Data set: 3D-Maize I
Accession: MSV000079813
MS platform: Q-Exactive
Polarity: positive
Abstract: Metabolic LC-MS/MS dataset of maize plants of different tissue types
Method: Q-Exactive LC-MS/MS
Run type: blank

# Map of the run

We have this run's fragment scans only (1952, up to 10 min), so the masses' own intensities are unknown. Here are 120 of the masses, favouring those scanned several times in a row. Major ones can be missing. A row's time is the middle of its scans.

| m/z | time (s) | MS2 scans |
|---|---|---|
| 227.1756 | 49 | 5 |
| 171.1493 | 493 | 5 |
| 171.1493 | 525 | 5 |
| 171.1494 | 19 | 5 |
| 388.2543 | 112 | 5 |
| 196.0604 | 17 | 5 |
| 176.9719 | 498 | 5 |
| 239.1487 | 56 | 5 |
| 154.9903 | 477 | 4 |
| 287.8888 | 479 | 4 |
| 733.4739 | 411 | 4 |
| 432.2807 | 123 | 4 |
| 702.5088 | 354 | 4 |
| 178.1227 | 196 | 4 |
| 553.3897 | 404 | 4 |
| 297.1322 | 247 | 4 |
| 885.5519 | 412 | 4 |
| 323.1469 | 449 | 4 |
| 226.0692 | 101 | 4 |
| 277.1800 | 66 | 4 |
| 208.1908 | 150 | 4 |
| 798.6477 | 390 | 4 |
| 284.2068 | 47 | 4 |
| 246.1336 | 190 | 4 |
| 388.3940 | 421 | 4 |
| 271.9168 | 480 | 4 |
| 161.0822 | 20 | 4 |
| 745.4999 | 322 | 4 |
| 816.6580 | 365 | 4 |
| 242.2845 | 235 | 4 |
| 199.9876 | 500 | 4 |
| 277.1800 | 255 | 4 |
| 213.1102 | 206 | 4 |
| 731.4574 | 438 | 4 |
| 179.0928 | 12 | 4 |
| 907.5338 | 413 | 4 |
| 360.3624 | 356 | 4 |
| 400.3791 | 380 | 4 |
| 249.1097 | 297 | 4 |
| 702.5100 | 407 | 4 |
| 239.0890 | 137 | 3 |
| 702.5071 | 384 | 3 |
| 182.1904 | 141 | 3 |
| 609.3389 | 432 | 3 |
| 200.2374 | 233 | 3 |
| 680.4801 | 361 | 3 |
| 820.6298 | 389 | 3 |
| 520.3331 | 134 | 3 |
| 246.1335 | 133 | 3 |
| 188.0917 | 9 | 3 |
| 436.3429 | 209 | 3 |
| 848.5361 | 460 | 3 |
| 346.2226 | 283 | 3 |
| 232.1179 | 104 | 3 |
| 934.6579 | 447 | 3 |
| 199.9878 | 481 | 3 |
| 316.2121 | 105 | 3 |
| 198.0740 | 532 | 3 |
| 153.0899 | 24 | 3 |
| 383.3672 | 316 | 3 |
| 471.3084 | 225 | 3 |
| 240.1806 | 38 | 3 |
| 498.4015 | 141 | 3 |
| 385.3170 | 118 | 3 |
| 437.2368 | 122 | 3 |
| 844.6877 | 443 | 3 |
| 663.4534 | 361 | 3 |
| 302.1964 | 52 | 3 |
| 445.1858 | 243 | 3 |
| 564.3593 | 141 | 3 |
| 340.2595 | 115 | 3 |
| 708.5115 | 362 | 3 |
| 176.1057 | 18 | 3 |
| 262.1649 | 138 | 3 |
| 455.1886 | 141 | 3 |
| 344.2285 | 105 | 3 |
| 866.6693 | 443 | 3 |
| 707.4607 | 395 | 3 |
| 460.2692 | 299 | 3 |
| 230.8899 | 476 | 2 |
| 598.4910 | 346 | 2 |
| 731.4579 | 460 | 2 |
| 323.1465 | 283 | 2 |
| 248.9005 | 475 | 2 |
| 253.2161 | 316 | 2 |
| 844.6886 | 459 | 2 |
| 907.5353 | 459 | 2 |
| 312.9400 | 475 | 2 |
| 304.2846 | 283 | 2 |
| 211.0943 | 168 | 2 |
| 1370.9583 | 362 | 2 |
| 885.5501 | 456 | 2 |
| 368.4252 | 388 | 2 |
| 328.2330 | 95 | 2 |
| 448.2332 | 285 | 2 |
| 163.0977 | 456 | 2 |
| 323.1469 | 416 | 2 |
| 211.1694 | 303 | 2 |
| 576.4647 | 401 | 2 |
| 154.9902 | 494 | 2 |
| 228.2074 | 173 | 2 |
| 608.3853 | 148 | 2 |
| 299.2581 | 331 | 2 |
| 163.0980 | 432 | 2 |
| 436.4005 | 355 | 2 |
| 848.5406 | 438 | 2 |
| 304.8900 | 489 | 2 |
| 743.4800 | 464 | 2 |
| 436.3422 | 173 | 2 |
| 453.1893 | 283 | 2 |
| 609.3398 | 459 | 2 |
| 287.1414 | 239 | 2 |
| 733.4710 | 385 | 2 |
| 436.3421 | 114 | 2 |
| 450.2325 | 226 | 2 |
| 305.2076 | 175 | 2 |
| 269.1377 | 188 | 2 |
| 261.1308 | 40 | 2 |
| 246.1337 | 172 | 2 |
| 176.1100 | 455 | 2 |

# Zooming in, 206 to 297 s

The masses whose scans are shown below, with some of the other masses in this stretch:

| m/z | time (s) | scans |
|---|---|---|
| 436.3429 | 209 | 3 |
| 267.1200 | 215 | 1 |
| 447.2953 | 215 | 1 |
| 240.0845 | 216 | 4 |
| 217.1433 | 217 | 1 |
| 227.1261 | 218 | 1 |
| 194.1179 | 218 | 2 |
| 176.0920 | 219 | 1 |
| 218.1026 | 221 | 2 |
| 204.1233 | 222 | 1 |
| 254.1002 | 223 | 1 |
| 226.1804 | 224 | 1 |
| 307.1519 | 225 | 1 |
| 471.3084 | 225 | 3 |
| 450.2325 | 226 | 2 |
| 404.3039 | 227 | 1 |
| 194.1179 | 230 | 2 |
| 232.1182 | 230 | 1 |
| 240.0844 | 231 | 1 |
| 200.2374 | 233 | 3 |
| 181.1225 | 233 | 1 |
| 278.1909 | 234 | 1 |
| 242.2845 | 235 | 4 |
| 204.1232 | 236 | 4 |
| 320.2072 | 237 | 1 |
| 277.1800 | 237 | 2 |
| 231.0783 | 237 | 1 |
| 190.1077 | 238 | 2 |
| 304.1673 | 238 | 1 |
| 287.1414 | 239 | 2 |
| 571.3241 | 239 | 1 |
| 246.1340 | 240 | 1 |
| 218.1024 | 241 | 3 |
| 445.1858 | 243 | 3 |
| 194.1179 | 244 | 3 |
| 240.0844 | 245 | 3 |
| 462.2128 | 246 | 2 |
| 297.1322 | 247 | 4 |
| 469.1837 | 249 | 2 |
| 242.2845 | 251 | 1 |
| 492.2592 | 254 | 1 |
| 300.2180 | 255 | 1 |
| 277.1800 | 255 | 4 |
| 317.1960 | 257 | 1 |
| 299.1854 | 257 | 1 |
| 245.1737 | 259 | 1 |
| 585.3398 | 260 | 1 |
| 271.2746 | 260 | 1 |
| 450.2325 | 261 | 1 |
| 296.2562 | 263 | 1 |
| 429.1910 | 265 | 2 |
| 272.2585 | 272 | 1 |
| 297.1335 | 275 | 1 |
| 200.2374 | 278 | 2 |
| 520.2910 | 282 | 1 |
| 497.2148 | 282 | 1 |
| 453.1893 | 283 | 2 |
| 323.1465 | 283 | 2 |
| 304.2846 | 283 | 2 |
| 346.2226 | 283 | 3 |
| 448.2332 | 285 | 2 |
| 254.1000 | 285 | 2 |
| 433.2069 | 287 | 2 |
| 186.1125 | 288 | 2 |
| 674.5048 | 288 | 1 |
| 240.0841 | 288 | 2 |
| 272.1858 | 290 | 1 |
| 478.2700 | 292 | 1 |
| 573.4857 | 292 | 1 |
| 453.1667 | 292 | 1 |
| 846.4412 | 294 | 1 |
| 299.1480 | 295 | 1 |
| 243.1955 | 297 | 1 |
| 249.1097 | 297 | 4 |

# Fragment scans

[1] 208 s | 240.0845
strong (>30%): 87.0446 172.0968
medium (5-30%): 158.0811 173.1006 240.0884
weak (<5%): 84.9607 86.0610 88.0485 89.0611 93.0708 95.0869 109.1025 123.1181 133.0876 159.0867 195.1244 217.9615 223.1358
Likely formula C9H15NO5 ([M+Na]+, ion C9H15NNaO5+). (p = 0.92). Class: Carboxylic acids and derivatives. This ion alone may not settle the call.
Annotated peaks: 87.0446 C4H7O2+; 158.0811 C7H12NO3+ (C2H3NaO2 lost); 172.0968 C8H14NO3+ (CHNaO2 lost)

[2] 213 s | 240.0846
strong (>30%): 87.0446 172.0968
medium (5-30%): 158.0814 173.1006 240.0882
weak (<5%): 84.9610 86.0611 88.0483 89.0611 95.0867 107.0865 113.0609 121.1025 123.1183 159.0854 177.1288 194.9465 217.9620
Likely formula C9H15NO5 ([M+Na]+, ion C9H15NNaO5+). (p = 0.92). Class: Carboxylic acids and derivatives. This ion alone may not settle the call.
Annotated peaks: 87.0446 C4H7O2+; 95.0867 C7H11+; 158.0814 C7H12NO3+ (C2H3NaO2 lost); 172.0968 C8H14NO3+ (CHNaO2 lost)

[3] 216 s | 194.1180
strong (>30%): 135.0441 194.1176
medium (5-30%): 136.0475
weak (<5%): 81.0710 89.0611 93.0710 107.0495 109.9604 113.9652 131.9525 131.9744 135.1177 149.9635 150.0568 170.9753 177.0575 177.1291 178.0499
The ion is C11H16NO2+. (p = 0.99).
Annotated peaks: 107.0495 C7H7O+ (C4H9NO lost); 135.0441 C8H7O2+ (C3H9N lost); 194.1176 precursor

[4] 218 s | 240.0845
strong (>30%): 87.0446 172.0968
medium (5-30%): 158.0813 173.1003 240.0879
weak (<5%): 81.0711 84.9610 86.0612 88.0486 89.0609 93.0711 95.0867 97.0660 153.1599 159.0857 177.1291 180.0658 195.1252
Likely formula C9H15NO5 ([M+Na]+, ion C9H15NNaO5+). This ion alone may not settle the call. (p = 0.92).
Annotated peaks: 86.0612 C4H8NO+; 87.0446 C4H7O2+; 158.0813 C7H12NO3+ (C2H3NaO2 lost); 172.0968 C8H14NO3+ (CHNaO2 lost); 240.0879 precursor

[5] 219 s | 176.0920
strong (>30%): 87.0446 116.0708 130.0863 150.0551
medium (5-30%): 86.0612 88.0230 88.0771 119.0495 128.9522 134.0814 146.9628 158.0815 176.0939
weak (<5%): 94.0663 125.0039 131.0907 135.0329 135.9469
Likely formula C7H13NO4 ([M+H]+, ion C7H14NO4+). (p = 0.98). Class: Carboxylic acids and derivatives.
Annotated peaks: 86.0612 C4H8NO+ (C3H6O3 lost); 87.0446 C4H7O2+ (C3H7NO2 lost); 116.0708 C5H10NO2+ (C2H4O2 lost); 130.0863 C6H12NO2+ (CH2O2 lost); 134.0814 C5H12NO3+ (C2H2O lost); 158.0815 C7H12NO3+ (H2O lost); 176.0939 precursor

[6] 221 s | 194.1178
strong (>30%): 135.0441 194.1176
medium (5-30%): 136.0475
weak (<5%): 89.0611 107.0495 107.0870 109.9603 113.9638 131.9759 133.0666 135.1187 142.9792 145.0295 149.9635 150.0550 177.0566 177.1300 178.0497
The ion is C11H16NO2+. (p = 0.99).
Annotated peaks: 107.0495 C7H7O+ (C4H9NO lost); 135.0441 C8H7O2+ (C3H9N lost); 150.0550 C8H8NO2+ (C3H8 lost); 194.1176 precursor

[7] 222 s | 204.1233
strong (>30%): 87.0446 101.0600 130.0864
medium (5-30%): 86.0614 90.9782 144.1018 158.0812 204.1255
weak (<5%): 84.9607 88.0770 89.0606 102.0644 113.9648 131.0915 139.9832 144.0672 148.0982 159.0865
The ion is C9H18NO4+. (p = 0.99).
Annotated peaks: 87.0446 C4H7O2+; 101.0600 C5H9O2+; 130.0864 C6H12NO2+ (C3H6O2 lost); 144.1018 C7H14NO2+ (C2H4O2 lost); 158.0812 C7H12NO3+ (C2H6O lost); 204.1255 precursor

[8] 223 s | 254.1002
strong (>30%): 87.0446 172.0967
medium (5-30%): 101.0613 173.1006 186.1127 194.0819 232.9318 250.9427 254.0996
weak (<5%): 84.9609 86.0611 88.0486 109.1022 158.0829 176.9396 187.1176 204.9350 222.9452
Likely formula C10H17NO5 ([M+Na]+, ion C10H17NNaO5+). (p = 0.91). Class: Carboxylic acids and derivatives. This ion alone may not settle the call.
Annotated peaks: 87.0446 C4H7O2+; 172.0967 C8H14NO3+ (C2H3NaO2 lost); 186.1127 C9H16NO3+ (CHNaO2 lost); 194.0819 C10H12NO3+; 254.0996 precursor

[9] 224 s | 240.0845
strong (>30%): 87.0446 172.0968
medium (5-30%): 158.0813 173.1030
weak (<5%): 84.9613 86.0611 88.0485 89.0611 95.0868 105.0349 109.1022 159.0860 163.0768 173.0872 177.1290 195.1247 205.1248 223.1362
Likely formula C9H15NO5 ([M+Na]+, ion C9H15NNaO5+). This ion alone may not settle the call. (p = 0.92).
Annotated peaks: 87.0446 C4H7O2+; 158.0813 C7H12NO3+ (C2H3NaO2 lost); 172.0968 C8H14NO3+ (CHNaO2 lost)

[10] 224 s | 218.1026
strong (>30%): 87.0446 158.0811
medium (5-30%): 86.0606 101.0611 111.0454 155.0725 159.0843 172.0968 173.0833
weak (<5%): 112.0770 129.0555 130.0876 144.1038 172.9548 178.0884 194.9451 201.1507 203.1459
Likely formula C9H15NO5 ([M+H]+, ion C9H16NO5+). (p = 0.98).
Annotated peaks: 86.0606 C4H8NO+; 87.0446 C4H7O2+; 158.0811 C7H12NO3+ (C2H4O2 lost); 172.0968 C8H14NO3+ (CH2O2 lost)
Ranked candidates for C9H15NO5 [M+H]+: 2-[2-acetyloxyethyl(formyl)amino]ethyl acetate, CC(=O)OCCN(C=O)CCOC(C)=O, p=11%; other, p=89%

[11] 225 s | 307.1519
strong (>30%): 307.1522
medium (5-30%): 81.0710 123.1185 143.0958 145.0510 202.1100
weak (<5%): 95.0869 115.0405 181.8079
Best ion formula, uncertain: C15H24NaO5+. The call may need more than this one scan.

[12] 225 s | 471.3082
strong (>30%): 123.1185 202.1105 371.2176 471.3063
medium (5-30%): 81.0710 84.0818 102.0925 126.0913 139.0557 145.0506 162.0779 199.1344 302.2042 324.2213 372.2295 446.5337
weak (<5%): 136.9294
Best ion formula, uncertain: C24H43N2O7+. (p = 0.78).
Annotated peaks: 81.0710 C6H9+; 84.0818 C5H10N+; 102.0925 C5H12NO+; 126.0913 C7H12NO+; 139.0557 C11H7+; 145.0506 C6H9O4+; 199.1344 C11H19O3+; 202.1105 C12H14N2O+•; 324.2213 C21H28N2O+•; 371.2176 C18H31N2O6+; 372.2295 C23H32O4+•; 471.3063 precursor

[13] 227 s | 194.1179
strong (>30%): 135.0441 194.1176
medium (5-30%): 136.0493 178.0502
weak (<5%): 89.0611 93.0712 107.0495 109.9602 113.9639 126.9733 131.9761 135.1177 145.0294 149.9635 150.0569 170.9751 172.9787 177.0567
The ion is C11H16NO2+. (p = 0.99).
Annotated peaks: 107.0495 C7H7O+ (C4H9NO lost); 135.0441 C8H7O2+ (C3H9N lost); 194.1176 precursor

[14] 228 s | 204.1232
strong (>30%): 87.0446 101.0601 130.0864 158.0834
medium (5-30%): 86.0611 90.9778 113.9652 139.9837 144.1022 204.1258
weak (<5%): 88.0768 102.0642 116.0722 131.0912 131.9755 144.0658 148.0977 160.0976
The ion is C9H18NO4+. (p = 0.99).
Annotated peaks: 86.0611 C4H8NO+; 87.0446 C4H7O2+; 88.0768 C4H10NO+; 101.0601 C5H9O2+; 130.0864 C6H12NO2+ (C3H6O2 lost); 144.1022 C7H14NO2+ (C2H4O2 lost); 204.1258 precursor

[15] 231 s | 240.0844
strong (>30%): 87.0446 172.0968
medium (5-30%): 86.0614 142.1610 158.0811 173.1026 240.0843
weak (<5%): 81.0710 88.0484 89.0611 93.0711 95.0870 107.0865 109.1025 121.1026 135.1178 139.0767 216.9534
Likely formula C9H15NO5 ([M+Na]+, ion C9H15NNaO5+). This ion alone may not settle the call. (p = 0.92).
Annotated peaks: 87.0446 C4H7O2+; 158.0811 C7H12NO3+ (C2H3NaO2 lost); 172.0968 C8H14NO3+ (CHNaO2 lost); 240.0843 precursor

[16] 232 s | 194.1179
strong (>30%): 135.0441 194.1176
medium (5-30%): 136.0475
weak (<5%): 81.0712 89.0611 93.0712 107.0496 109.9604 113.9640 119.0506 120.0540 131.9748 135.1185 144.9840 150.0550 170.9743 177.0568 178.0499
The ion is C11H16NO2+. (p = 0.99).
Annotated peaks: 107.0496 C7H7O+ (C4H9NO lost); 135.0441 C8H7O2+ (C3H9N lost); 150.0550 C8H8NO2+ (C3H8 lost); 194.1176 precursor

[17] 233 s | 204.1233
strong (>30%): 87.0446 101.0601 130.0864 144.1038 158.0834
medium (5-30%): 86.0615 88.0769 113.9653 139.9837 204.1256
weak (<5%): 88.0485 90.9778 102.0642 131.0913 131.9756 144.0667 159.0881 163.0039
The ion is C9H18NO4+. (p = 0.99).
Annotated peaks: 87.0446 C4H7O2+; 88.0769 C4H10NO+; 101.0601 C5H9O2+; 130.0864 C6H12NO2+ (C3H6O2 lost); 144.0667 C6H10NO3+ (C3H8O lost); 204.1256 precursor

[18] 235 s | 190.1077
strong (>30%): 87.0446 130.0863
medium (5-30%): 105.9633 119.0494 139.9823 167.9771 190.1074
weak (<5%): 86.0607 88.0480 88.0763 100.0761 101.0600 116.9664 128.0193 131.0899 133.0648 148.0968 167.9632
The ion is C8H16NO4+. (p = 1.00).
Annotated peaks: 87.0446 C4H7O2+; 88.0763 C4H10NO+; 119.0494 C8H7O+; 130.0863 C6H12NO2+ (C2H4O2 lost); 190.1074 precursor

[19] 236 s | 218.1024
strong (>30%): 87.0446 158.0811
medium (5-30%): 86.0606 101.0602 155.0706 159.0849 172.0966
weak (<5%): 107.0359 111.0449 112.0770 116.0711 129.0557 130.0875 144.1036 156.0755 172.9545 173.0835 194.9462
Likely formula C9H15NO5 ([M+H]+, ion C9H16NO5+). (p = 0.98). Class: Carboxylic acids and derivatives.
Annotated peaks: 86.0606 C4H8NO+; 87.0446 C4H7O2+; 101.0602 C5H9O2+; 155.0706 C8H11O3+ (CH5NO2 lost); 158.0811 C7H12NO3+ (C2H4O2 lost); 172.0966 C8H14NO3+ (CH2O2 lost)
Ranked candidates for C9H15NO5 [M+H]+: 2-[2-acetyloxyethyl(formyl)amino]ethyl acetate, CC(=O)OCCN(C=O)CCOC(C)=O, p=11%; other, p=89%

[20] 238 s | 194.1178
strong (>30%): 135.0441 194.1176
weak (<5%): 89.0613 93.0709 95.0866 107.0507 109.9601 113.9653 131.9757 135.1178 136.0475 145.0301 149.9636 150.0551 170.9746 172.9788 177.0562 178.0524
The ion is C11H16NO2+. (p = 0.99).
Annotated peaks: 135.0441 C8H7O2+ (C3H9N lost); 150.0551 C8H8NO2+ (C3H8 lost); 194.1176 precursor

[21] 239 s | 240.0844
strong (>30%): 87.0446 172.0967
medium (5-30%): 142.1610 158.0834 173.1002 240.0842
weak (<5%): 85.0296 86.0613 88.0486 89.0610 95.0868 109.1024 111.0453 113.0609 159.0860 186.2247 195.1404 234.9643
Likely formula C9H15NO5 ([M+Na]+, ion C9H15NNaO5+). (p = 0.92). Class: Carboxylic acids and derivatives. This ion alone may not settle the call.
Annotated peaks: 86.0613 C4H8NO+; 87.0446 C4H7O2+; 172.0967 C8H14NO3+ (CHNaO2 lost); 240.0842 precursor

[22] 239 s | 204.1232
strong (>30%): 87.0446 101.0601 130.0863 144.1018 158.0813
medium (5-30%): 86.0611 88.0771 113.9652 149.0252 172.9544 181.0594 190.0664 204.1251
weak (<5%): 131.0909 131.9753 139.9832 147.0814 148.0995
The ion is C9H18NO4+. (p = 0.99).
Annotated peaks: 86.0611 C4H8NO+; 87.0446 C4H7O2+; 101.0601 C5H9O2+; 130.0863 C6H12NO2+ (C3H6O2 lost); 144.1018 C7H14NO2+ (C2H4O2 lost); 158.0813 C7H12NO3+ (C2H6O lost); 204.1251 precursor

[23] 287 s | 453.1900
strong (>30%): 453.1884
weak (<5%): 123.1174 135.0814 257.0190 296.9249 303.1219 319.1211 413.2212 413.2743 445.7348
Best ion formula, uncertain: C24H30NaO7+. A better scan would help confirm this.

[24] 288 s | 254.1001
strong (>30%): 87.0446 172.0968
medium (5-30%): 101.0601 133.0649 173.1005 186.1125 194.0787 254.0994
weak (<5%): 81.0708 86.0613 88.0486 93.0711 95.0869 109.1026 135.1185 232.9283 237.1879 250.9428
[M+Na]+ of C10H17NO5; best candidate, uncertain: 2-[acetyl(2-acetyloxyethyl)amino]ethyl acetate, CC(=O)OCCN(CCOC(C)=O)C(C)=O. (p = 0.64).
Annotated peaks: 87.0446 C4H7O2+; 101.0601 C5H9O2+; 133.0649 C9H9O+; 172.0968 C8H14NO3+ (C2H3NaO2 lost); 186.1125 C9H16NO3+ (CHNaO2 lost); 194.0787 C8H13NNaO3+ (C2H4O2 lost); 254.0994 precursor
Ranked candidates for C10H17NO5 [M+Na]+: 2-[acetyl(2-acetyloxyethyl)amino]ethyl acetate, CC(=O)OCCN(CCOC(C)=O)C(C)=O, p=64%; other, p=36%

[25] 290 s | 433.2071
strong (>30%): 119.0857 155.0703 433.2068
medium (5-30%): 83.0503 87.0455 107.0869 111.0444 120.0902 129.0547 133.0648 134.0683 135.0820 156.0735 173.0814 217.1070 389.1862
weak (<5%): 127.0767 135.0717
Likely formula C20H32O10 ([M+H]+, ion C20H33O10+). (p = 0.90). Class: Carboxylic acids and derivatives.
Annotated peaks: 83.0503 C5H7O+; 111.0444 C6H7O2+; 119.0857 C9H11+; 129.0547 C6H9O3+; 133.0648 C9H9O+; 155.0703 C8H11O3+; 173.0814 C8H13O4+; 217.1070 C10H17O5+; 433.2068 precursor
Ranked candidates for C20H32O10 [M+H]+: 1,4,7,14,17,20-hexaoxacyclohexacosane-8,13,21,26-tetrone, O=C1CCCCC(=O)OCCOCCOC(=O)CCCCC(=O)OCCOCCO1, p=43%; other, p=57%

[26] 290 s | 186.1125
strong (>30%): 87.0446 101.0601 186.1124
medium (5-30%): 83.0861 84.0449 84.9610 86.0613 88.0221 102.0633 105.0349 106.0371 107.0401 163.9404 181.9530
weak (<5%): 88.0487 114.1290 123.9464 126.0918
The ion is C9H16NO3+. (p = 0.97).
Annotated peaks: 83.0861 C6H11+; 84.0449 C4H6NO+; 87.0446 C4H7O2+ (C5H9NO lost); 101.0601 C5H9O2+ (C4H7NO lost); 186.1124 precursor

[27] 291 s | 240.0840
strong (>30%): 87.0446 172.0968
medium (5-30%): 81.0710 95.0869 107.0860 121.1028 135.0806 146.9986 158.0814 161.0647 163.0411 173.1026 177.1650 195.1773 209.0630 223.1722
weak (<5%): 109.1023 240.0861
Likely formula C9H15NO5 ([M+Na]+, ion C9H15NNaO5+). (p = 0.92). Class: Carboxylic acids and derivatives. This ion alone may not settle the call.
Annotated peaks: 81.0710 C6H9+; 87.0446 C4H7O2+; 107.0860 C8H11+; 109.1023 C8H13+; 158.0814 C7H12NO3+ (C2H3NaO2 lost); 172.0968 C8H14NO3+ (CHNaO2 lost); 240.0861 precursor

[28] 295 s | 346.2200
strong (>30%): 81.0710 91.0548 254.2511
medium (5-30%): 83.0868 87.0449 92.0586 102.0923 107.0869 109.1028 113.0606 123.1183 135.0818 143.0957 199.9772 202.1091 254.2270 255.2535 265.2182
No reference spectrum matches. No confident formula. By mass alone: 113.0606 C6H9O2+, 102.0923 C5H12NO+, 91.0548 C7H7+, 87.0449 C4H7O2+.

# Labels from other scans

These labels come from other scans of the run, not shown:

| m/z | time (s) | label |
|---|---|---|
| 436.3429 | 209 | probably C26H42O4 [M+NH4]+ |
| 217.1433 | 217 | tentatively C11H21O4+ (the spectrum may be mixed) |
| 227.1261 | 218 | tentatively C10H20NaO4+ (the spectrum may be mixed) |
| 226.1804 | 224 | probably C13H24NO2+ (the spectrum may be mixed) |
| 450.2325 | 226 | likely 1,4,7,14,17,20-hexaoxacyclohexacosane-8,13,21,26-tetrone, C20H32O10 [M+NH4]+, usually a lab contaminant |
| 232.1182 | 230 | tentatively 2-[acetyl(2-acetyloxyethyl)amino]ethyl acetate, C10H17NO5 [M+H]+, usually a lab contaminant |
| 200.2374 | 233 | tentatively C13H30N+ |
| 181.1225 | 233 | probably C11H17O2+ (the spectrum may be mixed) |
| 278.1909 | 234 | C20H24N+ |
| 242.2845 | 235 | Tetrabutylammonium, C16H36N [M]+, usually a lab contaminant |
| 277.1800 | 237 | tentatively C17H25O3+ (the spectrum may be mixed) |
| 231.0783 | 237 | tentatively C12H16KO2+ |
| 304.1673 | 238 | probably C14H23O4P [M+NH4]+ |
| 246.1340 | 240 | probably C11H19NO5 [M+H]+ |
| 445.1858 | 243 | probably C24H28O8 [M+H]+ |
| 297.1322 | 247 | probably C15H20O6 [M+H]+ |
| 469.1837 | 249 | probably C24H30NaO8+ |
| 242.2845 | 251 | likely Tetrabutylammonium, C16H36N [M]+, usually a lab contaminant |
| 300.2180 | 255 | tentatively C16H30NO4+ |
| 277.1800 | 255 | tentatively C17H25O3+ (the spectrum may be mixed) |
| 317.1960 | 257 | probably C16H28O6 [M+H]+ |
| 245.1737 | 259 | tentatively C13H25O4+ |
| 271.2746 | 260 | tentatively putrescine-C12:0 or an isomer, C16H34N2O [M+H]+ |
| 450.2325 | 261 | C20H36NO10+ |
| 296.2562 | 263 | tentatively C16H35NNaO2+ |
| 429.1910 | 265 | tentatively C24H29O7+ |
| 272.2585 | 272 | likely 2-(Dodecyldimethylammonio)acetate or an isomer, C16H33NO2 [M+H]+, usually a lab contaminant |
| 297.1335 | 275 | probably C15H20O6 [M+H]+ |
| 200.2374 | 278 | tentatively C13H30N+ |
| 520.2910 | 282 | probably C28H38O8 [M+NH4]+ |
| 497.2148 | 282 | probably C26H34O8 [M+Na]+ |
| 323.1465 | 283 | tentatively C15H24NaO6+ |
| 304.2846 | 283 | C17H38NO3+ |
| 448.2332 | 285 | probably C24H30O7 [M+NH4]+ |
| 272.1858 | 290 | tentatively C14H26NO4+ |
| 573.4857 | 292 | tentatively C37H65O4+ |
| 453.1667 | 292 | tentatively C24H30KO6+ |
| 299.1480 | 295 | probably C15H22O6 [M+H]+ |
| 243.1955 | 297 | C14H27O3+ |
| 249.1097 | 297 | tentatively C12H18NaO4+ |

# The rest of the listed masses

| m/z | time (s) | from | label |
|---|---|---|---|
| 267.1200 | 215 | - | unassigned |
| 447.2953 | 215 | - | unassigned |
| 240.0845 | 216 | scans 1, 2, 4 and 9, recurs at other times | probably C9H15NO5 [M+Na]+ (perhaps background, or a peak's tail) |
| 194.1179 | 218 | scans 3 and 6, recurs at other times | C11H16NO2+ (perhaps background, or a peak's tail) |
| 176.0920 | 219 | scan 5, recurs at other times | probably C7H13NO4 [M+H]+ (perhaps background, or a peak's tail) |
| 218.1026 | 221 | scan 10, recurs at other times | probably C9H15NO5 [M+H]+ (perhaps background, or a peak's tail) |
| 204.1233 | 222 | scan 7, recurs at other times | C9H18NO4+ (perhaps background, or a peak's tail) |
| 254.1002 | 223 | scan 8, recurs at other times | probably C10H17NO5 [M+Na]+ (perhaps background, or a peak's tail) |
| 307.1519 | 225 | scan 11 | tentatively C15H24NaO5+ |
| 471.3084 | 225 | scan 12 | tentatively C24H43N2O7+ |
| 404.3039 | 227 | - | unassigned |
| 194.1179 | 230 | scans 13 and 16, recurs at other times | C11H16NO2+ (perhaps background, or a peak's tail) |
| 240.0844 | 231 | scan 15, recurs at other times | probably C9H15NO5 [M+Na]+ (perhaps background, or a peak's tail) |
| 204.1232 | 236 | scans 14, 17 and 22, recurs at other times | C9H18NO4+ (perhaps background, or a peak's tail) |
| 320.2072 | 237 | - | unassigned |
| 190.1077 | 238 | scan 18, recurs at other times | C8H16NO4+ (perhaps background, or a peak's tail) |
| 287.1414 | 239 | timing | probably [M+H]+ of the molecule that gives 304.1673 (C14H23O4P) |
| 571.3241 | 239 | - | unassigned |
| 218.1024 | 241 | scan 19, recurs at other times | probably C9H15NO5 [M+H]+ (perhaps background, or a peak's tail) |
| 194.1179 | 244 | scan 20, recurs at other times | C11H16NO2+ (perhaps background, or a peak's tail) |
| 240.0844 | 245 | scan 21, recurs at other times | probably C9H15NO5 [M+Na]+ (perhaps background, or a peak's tail) |
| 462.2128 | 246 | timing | probably [M+NH4]+ of the molecule that gives 445.1858 (C24H28O8) |
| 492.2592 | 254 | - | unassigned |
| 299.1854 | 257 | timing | probably [M+H-H2O]+ of the molecule that gives 317.1960 (C16H28O6) |
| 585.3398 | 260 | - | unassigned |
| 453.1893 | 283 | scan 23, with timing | probably [M+Na]+ of the molecule that gives 448.2332 (C24H30O7) |
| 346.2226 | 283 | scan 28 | unassigned |
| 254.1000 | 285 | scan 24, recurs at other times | tentatively 2-[acetyl(2-acetyloxyethyl)amino]ethyl acetate, C10H17NO5 [M+Na]+, usually a lab contaminant (perhaps background, or a peak's tail) |
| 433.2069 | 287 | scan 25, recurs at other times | probably C20H32O10 [M+H]+ (perhaps background, or a peak's tail) |
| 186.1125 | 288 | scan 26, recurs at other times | C9H16NO3+ (perhaps background, or a peak's tail) |
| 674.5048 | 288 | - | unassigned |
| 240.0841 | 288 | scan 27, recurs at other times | probably C9H15NO5 [M+Na]+ (perhaps background, or a peak's tail) |
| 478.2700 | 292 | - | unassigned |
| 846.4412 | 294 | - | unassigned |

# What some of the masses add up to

- At 238 s, 2 masses probably come from one molecule, C14H23O4P: 304.1673 [M+NH4]+ and 287.1414 [M+H]+.
- At 243 s, 2 masses probably come from one molecule, C24H28O8: 445.1858 [M+H]+ and 462.2128 [M+NH4]+.
- At 257 s, 2 masses probably come from one molecule, C16H28O6: 317.1960 [M+H]+ and 299.1854 [M+H-H2O]+.
- At 285 s, 2 masses probably come from one molecule, C24H30O7: 448.2332 [M+NH4]+ and 453.1893 [M+Na]+.